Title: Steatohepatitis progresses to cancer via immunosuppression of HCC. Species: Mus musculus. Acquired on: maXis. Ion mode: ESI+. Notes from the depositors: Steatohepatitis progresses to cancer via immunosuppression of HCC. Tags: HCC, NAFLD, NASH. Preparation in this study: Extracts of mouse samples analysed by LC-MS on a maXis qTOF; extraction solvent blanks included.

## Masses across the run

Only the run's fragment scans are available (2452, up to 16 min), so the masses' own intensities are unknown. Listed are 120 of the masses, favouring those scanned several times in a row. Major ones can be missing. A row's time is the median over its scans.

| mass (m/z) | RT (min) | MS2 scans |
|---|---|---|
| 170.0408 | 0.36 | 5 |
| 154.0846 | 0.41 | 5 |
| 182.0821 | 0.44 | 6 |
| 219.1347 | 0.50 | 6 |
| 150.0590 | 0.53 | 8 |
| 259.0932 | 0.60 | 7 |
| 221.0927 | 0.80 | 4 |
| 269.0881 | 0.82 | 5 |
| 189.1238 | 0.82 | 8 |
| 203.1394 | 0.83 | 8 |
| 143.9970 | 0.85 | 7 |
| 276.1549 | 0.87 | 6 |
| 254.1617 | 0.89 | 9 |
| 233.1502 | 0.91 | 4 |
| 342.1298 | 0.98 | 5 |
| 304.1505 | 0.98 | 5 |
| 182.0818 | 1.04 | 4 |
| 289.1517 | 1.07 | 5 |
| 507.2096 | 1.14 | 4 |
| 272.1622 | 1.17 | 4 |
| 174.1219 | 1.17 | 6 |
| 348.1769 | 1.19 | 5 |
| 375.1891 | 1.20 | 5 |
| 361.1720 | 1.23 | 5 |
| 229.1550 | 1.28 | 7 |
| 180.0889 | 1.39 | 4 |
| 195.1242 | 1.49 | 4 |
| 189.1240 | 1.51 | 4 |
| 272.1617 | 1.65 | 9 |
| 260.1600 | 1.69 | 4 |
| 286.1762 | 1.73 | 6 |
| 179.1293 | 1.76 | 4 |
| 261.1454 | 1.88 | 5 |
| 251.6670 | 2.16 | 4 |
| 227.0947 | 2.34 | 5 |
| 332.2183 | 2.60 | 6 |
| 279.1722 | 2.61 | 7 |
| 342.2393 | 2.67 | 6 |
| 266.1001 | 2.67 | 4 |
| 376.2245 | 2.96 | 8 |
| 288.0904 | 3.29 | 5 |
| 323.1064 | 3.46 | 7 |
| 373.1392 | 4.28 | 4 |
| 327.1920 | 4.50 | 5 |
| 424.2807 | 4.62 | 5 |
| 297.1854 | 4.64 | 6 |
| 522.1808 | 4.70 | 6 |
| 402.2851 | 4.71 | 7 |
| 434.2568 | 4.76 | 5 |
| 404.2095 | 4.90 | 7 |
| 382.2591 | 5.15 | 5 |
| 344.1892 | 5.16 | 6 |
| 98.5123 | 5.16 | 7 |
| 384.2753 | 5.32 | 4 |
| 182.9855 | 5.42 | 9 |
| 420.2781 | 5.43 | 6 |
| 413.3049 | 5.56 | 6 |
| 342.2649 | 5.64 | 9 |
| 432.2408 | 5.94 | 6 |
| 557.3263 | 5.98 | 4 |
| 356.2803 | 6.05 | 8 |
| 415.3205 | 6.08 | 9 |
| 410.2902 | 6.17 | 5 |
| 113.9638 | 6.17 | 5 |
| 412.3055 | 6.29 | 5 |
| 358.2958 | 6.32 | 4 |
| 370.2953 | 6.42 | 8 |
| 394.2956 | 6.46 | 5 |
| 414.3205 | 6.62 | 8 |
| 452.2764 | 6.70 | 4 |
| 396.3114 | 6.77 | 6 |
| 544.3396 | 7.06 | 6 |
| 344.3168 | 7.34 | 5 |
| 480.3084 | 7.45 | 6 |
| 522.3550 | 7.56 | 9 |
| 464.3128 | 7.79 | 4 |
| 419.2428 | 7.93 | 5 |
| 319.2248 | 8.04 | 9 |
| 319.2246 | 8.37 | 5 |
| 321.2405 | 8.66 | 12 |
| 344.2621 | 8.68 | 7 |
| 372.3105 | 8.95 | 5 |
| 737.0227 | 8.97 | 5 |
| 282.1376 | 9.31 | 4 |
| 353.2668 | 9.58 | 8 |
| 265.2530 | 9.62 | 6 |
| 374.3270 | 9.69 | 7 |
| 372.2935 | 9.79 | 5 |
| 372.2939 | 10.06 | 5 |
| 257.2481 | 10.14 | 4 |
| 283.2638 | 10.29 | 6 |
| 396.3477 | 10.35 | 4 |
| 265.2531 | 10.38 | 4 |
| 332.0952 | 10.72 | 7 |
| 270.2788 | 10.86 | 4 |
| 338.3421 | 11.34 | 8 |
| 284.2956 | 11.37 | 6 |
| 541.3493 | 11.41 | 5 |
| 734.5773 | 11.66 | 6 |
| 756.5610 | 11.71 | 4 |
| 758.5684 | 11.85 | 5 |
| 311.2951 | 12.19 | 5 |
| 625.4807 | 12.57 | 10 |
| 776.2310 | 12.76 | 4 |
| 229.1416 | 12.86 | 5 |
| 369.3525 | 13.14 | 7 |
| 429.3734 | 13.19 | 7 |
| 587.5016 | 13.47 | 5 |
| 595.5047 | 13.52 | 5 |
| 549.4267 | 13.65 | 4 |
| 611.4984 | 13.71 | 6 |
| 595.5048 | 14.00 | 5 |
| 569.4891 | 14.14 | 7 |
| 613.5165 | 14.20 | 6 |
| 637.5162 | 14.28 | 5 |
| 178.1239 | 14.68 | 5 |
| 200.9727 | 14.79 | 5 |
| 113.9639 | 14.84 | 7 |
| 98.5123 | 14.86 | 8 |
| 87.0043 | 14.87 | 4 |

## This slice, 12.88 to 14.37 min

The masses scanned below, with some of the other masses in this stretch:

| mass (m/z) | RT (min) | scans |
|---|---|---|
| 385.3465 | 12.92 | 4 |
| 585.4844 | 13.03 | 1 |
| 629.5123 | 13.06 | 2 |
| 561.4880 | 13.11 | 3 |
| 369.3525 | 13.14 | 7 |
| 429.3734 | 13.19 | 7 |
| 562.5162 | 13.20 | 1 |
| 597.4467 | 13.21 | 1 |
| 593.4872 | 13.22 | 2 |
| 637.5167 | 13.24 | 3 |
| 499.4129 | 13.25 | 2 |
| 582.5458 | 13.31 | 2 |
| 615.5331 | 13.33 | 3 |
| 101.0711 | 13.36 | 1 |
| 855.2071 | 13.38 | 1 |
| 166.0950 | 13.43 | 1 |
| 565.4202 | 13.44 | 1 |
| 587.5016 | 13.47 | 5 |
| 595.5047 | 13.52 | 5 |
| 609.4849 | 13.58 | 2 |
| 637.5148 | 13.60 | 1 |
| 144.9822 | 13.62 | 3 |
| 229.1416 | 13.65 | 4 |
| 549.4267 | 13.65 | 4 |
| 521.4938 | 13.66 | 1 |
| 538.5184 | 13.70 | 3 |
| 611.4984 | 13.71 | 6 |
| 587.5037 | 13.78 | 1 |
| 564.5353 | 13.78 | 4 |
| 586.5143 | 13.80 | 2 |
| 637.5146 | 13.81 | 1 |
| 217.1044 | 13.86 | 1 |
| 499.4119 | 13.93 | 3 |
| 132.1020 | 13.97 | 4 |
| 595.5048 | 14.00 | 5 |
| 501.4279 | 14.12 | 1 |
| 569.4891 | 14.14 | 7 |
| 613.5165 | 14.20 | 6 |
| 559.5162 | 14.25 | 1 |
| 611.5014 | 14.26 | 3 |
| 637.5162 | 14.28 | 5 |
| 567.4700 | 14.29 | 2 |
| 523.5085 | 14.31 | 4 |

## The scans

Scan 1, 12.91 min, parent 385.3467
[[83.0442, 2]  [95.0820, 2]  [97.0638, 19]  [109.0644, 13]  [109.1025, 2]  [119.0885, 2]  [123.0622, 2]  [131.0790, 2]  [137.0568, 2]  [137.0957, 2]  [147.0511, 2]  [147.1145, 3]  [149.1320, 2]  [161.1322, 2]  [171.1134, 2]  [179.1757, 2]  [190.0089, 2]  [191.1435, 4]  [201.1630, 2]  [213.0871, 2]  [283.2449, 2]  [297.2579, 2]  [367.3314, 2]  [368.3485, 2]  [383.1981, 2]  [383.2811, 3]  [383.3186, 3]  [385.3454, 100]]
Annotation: Composition C27H45O+; not identified further. Estimated probability 0.99. Likely class: Steroids and steroid derivatives.
Assigned peaks: 97.0638 = C6H9O+; 109.0644 = C7H9O+; 109.1025 = C8H13+; 137.0957 = C9H13O+; 149.1320 = C11H17+; 161.1322 = C12H17+; 191.1435 = C13H19O+; 201.1630 = C15H21+; 283.2449 = C21H31+; 297.2579 = C22H33+ (C5H12O lost); 385.3454 = C27H45O+ precursor
Chance of each structure for C27H44O [M+H]+: CCCCCCCCC1CCC2C3CCC4=CC(=O)CCC4(C)C3CCC12C, p=0.05; CCC1C2CCC3=CC(=O)CCC3(C)C2CCC1(C)C(C)CCCC=C(C)C, p=0.05; CCCCC(C)C1CCC2C3C(CC)CC4=CC(=O)CCC4(C)C3CCC12C, p=0.05; none of these, p=0.85

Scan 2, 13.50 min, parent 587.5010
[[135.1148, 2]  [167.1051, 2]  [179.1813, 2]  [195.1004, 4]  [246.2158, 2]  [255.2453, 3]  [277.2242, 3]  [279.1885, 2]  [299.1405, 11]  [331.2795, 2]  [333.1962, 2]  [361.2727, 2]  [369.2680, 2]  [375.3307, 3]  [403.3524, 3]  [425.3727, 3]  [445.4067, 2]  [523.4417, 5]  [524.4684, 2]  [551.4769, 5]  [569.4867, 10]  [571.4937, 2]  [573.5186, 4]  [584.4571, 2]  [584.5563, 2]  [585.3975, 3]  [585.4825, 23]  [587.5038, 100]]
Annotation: Tentative composition C38H67O4+. A better scan would help confirm this.

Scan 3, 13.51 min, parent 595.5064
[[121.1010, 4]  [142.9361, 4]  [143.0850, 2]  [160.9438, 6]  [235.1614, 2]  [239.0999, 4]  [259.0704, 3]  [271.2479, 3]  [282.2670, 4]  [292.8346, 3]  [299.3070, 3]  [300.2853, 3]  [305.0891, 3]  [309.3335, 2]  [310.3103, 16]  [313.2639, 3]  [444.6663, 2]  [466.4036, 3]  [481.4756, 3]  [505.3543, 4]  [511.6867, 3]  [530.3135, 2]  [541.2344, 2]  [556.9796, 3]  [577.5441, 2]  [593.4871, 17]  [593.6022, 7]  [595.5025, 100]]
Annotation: Tentative composition C35H67N2O5+. This ion alone may not settle the call.

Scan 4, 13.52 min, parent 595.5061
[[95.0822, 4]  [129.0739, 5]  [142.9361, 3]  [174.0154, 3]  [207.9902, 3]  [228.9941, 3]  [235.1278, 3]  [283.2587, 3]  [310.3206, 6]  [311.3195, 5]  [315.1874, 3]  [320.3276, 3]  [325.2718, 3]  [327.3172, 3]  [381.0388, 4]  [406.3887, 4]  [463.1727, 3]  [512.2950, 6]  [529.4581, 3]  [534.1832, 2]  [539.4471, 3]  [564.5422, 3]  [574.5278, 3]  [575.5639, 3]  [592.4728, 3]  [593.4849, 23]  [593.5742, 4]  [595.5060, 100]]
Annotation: Tentative composition C35H67N2O5+. This ion alone may not settle the call.

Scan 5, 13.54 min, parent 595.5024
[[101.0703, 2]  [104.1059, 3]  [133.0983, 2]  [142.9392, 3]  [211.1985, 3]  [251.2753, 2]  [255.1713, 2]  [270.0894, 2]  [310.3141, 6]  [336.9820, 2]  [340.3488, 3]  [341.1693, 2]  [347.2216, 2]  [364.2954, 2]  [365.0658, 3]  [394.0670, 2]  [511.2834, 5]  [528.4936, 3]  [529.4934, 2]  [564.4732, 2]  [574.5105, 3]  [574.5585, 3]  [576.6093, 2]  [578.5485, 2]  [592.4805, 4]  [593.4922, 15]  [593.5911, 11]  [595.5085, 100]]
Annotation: Tentative composition C35H67N2O5+. This ion alone may not settle the call.

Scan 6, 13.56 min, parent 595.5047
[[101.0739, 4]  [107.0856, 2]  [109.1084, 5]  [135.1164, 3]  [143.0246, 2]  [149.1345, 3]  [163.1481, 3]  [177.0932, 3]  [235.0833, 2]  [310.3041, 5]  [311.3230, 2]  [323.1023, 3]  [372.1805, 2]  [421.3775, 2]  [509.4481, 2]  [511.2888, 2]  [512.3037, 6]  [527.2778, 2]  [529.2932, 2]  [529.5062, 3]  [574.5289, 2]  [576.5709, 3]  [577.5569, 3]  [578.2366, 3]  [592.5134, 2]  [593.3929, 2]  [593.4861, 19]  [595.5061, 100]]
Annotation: Tentative composition C35H67N2O5+. This ion alone may not settle the call.

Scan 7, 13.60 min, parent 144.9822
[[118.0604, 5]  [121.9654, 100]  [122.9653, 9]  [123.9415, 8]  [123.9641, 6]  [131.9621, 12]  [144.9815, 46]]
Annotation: Likely inorganic or metal-containing ion. Estimated probability 0.80.

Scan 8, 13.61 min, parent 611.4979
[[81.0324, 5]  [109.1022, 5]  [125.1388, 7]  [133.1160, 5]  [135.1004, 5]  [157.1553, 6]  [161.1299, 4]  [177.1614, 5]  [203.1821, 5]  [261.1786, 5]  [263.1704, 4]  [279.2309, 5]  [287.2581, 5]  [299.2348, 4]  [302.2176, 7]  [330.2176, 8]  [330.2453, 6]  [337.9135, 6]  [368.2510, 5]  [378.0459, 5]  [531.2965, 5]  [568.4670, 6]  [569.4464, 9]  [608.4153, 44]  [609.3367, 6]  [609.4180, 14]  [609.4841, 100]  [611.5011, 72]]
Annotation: Small ions: 135.1004 C6H15O3+, 109.1022 C8H13+.

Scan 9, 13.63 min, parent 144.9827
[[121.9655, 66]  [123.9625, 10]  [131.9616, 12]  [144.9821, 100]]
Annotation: Composition C2H7ClO3P+; not identified further. A better scan would help confirm this.

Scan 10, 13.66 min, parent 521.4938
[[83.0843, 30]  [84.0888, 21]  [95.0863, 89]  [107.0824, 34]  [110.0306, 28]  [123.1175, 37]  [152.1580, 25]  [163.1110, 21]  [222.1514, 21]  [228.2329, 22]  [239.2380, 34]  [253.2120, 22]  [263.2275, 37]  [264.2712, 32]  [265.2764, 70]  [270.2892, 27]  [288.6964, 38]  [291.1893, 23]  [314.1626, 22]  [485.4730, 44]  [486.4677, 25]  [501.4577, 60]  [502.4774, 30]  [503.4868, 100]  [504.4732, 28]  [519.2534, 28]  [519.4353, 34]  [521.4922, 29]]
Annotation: Composition C34H65O3+; not identified further. This ion alone may not settle the call. Much of the strong signal is not assigned to this ion.

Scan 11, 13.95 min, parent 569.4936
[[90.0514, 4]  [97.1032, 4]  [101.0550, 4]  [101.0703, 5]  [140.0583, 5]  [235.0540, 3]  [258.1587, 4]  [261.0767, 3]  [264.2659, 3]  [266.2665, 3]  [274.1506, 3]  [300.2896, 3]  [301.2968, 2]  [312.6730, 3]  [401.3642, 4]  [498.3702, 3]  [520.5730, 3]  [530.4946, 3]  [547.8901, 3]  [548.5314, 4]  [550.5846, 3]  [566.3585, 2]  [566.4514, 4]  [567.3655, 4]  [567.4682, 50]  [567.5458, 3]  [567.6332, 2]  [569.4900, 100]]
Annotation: Tentative composition C36H66NaO3+. This ion alone may not settle the call.

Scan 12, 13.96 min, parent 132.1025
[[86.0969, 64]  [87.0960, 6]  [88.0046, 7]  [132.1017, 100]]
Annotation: C6H14NO2+; most likely C6H13NO2 as [M+H]+. No structure assigned. Estimated probability 0.93.
Assigned peaks: 86.0969 = C5H12N+ (CH2O2 lost); 132.1017 = C6H14NO2+ precursor

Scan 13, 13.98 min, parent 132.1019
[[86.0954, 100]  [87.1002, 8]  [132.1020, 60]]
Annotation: C6H14NO2+; most likely C6H13NO2 as [M+H]+. No structure assigned. Estimated probability 0.99.
Assigned peaks: 86.0954 = C5H12N+ (CH2O2 lost); 132.1020 = C6H14NO2+ precursor
Chance of each structure for C6H13NO2 [M+H]+: Leucine, CC(C)CC(N)C(=O)O, p=0.28; Isoleucine, CCC(C)C(N)C(=O)O, p=0.08; none of these, p=0.64

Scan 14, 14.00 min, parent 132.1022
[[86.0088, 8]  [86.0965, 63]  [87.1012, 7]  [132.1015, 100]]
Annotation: C6H14NO2+; most likely C6H13NO2 as [M+H]+. No structure assigned. Estimated probability 0.93.
Assigned peaks: 86.0965 = C5H12N+ (CH2O2 lost); 132.1015 = C6H14NO2+ precursor

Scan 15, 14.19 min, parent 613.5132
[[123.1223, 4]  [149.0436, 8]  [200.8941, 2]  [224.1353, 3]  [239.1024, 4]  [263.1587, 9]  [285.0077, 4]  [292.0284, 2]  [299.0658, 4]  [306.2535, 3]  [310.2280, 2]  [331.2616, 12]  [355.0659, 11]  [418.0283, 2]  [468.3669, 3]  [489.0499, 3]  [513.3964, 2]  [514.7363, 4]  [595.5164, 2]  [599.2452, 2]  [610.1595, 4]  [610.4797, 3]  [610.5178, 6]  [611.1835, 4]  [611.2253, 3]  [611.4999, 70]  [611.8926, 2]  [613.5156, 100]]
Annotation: Tentative composition C40H69O4+. A better scan would help confirm this.

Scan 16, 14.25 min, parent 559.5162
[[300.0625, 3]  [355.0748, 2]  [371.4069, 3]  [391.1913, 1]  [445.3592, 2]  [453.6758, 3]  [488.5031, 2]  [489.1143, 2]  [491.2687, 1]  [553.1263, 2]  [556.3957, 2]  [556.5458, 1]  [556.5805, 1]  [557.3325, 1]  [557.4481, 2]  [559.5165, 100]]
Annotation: Tentative composition C34H68N2NaO2+. This ion alone may not settle the call.

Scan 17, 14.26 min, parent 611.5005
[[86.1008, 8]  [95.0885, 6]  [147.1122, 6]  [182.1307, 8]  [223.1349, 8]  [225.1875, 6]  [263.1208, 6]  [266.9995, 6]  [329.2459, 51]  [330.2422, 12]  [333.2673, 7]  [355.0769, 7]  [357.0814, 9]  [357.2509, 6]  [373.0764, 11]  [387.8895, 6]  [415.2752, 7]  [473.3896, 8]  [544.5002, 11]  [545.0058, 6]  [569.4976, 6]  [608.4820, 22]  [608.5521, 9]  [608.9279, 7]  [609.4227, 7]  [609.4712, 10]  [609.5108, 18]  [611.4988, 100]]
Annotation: Tentative composition C38H68NaO4+. This ion alone may not settle the call.

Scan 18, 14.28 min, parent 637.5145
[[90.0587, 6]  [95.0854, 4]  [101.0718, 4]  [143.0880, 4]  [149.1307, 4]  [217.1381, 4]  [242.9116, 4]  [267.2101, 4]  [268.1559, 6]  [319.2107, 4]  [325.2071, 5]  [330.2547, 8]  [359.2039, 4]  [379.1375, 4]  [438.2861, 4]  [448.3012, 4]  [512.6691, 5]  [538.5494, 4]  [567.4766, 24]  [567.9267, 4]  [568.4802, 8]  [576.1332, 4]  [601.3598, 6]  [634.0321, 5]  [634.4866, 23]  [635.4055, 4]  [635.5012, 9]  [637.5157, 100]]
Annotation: Tentative composition C40H70NaO4+. This ion alone may not settle the call.

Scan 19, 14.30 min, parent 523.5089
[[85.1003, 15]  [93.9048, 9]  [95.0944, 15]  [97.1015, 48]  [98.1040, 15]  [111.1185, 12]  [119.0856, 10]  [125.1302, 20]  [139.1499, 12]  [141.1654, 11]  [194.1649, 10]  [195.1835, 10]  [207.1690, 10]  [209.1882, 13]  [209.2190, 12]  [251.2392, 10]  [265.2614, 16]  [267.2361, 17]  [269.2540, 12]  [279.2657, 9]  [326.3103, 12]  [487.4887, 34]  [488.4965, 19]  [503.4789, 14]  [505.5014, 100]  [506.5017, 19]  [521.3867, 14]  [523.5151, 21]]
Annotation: Tentative composition C34H67O3+. Estimated probability 0.61.
Assigned peaks: 85.1003 = C6H13+; 97.1015 = C7H13+; 111.1185 = C8H15+; 119.0856 = C9H11+; 139.1499 = C10H19+; 141.1654 = C10H21+; 209.1882 = C14H25O+; 251.2392 = C17H31O+; 279.2657 = C19H35O+; 487.4887 = C34H63O+ (2 H2O lost); 505.5014 = C34H65O2+ (H2O lost); 523.5151 = C34H67O3+ precursor

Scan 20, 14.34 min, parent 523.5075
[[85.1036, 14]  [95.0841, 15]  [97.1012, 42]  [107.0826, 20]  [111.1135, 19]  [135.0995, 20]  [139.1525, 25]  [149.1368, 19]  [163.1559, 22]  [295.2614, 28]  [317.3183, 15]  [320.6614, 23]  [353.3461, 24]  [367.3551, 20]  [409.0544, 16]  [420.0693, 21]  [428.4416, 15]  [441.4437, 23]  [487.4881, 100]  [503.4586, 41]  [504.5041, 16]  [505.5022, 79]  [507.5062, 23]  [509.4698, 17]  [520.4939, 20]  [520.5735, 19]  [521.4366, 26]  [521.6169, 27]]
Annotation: Tentative composition C34H67O3+.

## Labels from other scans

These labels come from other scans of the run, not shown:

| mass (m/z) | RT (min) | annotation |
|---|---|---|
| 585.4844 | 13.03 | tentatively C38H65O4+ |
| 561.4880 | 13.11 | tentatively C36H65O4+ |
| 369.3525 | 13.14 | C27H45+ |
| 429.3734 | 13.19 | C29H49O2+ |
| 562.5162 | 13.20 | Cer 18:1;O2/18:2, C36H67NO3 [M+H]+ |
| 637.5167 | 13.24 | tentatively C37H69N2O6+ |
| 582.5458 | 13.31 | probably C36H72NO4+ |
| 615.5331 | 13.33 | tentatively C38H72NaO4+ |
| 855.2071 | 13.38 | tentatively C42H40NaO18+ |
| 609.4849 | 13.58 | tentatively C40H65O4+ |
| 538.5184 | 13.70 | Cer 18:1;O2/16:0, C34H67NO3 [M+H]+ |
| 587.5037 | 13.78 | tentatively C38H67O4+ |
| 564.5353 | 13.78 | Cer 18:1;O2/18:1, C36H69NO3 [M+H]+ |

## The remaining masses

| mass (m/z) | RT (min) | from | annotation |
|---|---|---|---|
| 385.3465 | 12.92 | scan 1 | C27H45O+ |
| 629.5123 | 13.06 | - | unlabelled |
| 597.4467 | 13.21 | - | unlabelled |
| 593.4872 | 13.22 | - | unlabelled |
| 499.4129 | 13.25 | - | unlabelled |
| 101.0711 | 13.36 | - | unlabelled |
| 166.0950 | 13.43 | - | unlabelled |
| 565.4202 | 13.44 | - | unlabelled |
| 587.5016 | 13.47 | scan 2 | tentatively C38H67O4+ |
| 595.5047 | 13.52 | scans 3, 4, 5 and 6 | tentatively C35H67N2O5+ |
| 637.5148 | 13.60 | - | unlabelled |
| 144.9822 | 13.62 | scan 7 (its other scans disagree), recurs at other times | probably an inorganic or metal-containing ion (perhaps background, or a peak's tail) |
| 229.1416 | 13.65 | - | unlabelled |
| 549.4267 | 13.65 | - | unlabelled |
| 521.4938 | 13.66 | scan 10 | probably C34H65O3+ (the spectrum may be mixed) |
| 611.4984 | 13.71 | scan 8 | unlabelled |
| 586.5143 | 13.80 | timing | probably [M+Na]+ of the molecule that gives 564.5353 (Cer 18:1;O2/18:1) |
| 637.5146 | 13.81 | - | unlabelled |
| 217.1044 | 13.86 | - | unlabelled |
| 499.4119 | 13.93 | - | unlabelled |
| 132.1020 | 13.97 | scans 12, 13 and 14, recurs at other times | probably C6H13NO2 [M+H]+ (perhaps background, or a peak's tail) |
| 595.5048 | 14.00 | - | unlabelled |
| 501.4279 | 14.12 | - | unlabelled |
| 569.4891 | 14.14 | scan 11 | tentatively C36H66NaO3+ |
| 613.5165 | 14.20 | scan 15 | tentatively C40H69O4+ |
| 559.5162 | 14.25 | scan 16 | tentatively C34H68N2NaO2+ |
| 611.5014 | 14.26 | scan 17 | tentatively C38H68NaO4+ |
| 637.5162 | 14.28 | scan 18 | tentatively C40H70NaO4+ |
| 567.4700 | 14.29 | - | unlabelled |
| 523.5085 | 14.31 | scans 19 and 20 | tentatively C34H67O3+ |

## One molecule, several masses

- At 13.78 min, 2 masses probably come from one molecule, Cer 18:1;O2/18:1 (C36H69NO3): 564.5353 [M+H]+ and 586.5143 [M+Na]+.